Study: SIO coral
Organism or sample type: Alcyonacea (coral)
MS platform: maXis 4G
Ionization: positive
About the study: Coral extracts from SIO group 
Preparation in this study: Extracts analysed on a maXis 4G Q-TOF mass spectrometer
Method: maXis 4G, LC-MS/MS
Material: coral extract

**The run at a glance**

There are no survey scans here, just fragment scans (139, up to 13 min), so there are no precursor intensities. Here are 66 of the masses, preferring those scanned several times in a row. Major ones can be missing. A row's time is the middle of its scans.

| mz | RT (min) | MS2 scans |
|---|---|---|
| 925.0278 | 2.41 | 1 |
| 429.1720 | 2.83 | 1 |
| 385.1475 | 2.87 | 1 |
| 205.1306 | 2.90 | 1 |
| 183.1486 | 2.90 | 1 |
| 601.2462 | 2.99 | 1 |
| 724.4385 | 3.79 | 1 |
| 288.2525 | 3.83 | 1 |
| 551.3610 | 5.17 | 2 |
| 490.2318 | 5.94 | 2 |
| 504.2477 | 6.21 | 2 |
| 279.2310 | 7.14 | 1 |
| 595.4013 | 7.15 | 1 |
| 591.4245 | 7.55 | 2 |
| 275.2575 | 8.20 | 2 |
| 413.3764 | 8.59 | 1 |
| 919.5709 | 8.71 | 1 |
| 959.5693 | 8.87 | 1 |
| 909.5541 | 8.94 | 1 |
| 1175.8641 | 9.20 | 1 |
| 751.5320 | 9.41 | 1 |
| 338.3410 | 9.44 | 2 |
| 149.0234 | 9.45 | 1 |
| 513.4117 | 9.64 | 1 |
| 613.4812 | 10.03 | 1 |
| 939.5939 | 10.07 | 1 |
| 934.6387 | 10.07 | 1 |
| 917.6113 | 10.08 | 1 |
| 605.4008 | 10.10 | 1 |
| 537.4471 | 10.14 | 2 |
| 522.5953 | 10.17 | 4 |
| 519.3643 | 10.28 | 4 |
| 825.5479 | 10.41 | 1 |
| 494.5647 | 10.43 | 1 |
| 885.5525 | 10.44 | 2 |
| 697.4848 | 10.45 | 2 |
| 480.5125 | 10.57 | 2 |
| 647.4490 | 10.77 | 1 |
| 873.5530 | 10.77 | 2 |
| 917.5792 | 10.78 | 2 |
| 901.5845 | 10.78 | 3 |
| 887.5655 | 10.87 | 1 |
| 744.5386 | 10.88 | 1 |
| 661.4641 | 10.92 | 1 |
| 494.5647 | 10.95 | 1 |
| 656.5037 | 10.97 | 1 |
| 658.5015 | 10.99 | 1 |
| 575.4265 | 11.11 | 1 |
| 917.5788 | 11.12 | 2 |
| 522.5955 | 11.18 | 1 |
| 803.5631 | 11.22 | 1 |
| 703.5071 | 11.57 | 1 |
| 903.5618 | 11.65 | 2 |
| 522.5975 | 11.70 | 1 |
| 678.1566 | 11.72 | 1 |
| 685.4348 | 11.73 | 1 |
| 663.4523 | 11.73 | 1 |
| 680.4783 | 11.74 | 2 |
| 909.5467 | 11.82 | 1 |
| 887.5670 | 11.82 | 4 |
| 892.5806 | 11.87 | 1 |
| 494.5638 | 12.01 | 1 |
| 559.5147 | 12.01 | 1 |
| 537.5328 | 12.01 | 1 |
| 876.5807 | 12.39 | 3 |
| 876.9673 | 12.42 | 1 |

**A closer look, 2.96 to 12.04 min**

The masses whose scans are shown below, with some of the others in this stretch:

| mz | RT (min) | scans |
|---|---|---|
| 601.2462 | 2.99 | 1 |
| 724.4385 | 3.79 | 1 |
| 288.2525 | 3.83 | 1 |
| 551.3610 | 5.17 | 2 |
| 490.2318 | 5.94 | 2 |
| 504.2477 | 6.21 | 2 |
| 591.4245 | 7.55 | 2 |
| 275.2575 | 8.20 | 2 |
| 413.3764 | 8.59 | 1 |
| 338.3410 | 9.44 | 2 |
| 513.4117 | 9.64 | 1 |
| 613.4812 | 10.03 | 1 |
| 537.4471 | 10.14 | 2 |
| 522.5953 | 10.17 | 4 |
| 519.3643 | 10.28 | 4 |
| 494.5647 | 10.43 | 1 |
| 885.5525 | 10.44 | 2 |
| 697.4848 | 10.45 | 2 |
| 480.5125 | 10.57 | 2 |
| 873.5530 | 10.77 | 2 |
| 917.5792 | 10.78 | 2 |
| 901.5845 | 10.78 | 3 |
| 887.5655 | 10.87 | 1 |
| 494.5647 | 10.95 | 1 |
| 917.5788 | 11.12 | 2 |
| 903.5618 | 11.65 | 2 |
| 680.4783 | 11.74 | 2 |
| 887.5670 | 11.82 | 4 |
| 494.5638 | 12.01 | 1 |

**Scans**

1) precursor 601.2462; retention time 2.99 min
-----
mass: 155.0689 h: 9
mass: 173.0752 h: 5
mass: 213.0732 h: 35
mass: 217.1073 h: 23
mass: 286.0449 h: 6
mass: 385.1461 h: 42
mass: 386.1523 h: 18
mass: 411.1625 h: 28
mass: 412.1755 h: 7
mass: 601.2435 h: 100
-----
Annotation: Ion C26H42NaO14+, likely [M+Na]+ of C26H42O14; structure open. Estimated probability 0.79.
Fragment ions:
m/z 155.0689 C8H11O3+
m/z 213.0732 C8H14NaO5+
m/z 217.1073 C10H17O5+
m/z 601.2435 C26H42NaO14+ (precursor)

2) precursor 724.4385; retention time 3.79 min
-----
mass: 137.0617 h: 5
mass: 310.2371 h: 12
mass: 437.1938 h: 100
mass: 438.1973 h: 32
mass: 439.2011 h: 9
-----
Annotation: Formula candidates: C35H67NO12P+, score 0.44.

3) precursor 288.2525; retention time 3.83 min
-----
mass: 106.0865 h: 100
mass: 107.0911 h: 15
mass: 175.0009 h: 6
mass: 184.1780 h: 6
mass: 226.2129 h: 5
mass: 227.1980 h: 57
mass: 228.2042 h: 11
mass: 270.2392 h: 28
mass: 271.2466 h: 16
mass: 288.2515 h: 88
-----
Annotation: Tentative composition C16H34NO3+. This spectrum alone may not be enough to confirm it.

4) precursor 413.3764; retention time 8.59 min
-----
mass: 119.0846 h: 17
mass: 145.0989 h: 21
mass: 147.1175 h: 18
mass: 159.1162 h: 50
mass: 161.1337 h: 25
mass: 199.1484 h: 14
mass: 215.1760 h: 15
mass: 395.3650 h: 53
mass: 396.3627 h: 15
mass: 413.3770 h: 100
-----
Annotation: Composition C29H49O+; not identified further.

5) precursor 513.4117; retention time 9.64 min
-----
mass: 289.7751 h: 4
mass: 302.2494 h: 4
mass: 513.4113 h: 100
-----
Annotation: Composition C28H58NaO6+; not identified further. Another ion of the same compound would help confirm this.

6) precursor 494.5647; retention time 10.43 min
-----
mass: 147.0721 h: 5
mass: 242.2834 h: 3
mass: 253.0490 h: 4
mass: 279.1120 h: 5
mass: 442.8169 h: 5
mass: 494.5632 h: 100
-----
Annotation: Tentative composition C34H72N+.

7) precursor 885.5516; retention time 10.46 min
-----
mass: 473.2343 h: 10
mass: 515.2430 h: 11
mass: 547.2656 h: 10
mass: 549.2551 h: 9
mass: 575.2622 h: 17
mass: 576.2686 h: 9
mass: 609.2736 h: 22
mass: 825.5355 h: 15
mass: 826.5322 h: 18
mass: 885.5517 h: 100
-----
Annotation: Tentative composition C55H73N4O6+. Estimated probability 0.58.
Fragment ions:
m/z 575.2622 C35H35N4O4+
m/z 576.2686 C35H36N4O4+•
m/z 826.5322 C53H70N4O4+•
m/z 885.5517 C55H73N4O6+ (precursor)
Possible structures for C55H72N4O6 [M+H]+ (probability):
CC=C1c2cc3[nH]c4c(c3C)C(=O)C(C(=O)OC)=c4c3nc(cc4[nH]c(cc(n2)C1C)c(=C(C)O)c4C)C(C)C3CCC(=O)OCC=C(C)CCCC(C)CCCC(C)CCC=C(C)C: 12%
CCC1c2cc3[nH]c4c(c3C)C(=O)C(C(=O)OC)=c4c3nc(cc4[nH]c(cc(n2)C1C)c(=C(C)O)c4C)C(C)C3CCC(=O)OCC=C(C)CCCC(C)CCC=C(C)CCC=C(C)C: 10%
CC=C1c2cc3[nH]c4c(c5nc(cc6[nH]c(cc(n2)C1C)c(C(C)=O)c6C)C(C)C5CCC(=O)OCC=C(C)CCCC(C)CCCC(C)CCC=C(C)C)C(C(=O)OC)=C(O)c4c3C: 5%
none of these: 73%

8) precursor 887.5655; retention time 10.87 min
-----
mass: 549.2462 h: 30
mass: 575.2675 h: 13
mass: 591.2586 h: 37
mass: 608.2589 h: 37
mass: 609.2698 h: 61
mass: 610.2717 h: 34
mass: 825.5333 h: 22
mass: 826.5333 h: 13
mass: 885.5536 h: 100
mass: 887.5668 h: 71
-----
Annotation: Tentative composition C55H75N4O6+. This spectrum alone may not be enough to confirm it. Estimated probability 0.53.
Fragment ions:
m/z 549.2462 C33H33N4O4+
m/z 575.2675 C37H37NO5+•
m/z 591.2586 C35H35N4O5+
m/z 608.2589 C35H36N4O6+•
m/z 609.2698 C35H37N4O6+
m/z 826.5333 C53H70N4O4+•
m/z 887.5668 C55H75N4O6+ (precursor)

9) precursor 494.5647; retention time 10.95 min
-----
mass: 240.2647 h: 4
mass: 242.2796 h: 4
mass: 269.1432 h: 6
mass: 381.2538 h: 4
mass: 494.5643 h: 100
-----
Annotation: Tentative composition C34H72N+.

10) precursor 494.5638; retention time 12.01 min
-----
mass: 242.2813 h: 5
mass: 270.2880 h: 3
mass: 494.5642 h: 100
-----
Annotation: Tentative composition C34H72N+. This scan alone may not settle the call.

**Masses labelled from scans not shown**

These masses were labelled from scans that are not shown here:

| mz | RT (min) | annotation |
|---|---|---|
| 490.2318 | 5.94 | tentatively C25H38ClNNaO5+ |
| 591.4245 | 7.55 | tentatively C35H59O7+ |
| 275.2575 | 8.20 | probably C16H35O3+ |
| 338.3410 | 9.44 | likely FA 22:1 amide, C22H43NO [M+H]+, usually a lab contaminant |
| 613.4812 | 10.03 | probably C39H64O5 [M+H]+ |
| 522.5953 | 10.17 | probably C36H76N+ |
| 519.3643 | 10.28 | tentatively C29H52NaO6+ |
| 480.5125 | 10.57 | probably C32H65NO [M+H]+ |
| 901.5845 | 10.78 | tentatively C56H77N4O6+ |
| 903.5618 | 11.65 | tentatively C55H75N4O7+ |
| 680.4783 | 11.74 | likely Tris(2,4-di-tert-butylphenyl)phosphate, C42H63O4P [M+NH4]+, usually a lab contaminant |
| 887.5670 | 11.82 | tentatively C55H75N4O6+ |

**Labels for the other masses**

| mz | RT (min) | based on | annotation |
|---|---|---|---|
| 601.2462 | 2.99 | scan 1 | probably C26H42O14 [M+Na]+ |
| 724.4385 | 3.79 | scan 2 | unassigned |
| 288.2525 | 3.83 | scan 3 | tentatively C16H34NO3+ |
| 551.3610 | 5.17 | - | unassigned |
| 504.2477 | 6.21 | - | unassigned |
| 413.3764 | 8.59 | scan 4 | probably C29H49O+ |
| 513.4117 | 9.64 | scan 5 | probably C28H58NaO6+ |
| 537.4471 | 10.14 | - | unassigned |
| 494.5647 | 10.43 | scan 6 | tentatively C34H72N+ |
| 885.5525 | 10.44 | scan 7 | tentatively C55H73N4O6+ |
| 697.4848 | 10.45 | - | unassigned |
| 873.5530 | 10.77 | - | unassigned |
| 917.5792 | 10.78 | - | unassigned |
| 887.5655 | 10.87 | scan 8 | tentatively C55H75N4O6+ |
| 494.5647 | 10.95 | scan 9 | tentatively C34H72N+ |
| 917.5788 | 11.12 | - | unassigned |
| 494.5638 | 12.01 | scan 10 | tentatively C34H72N+ |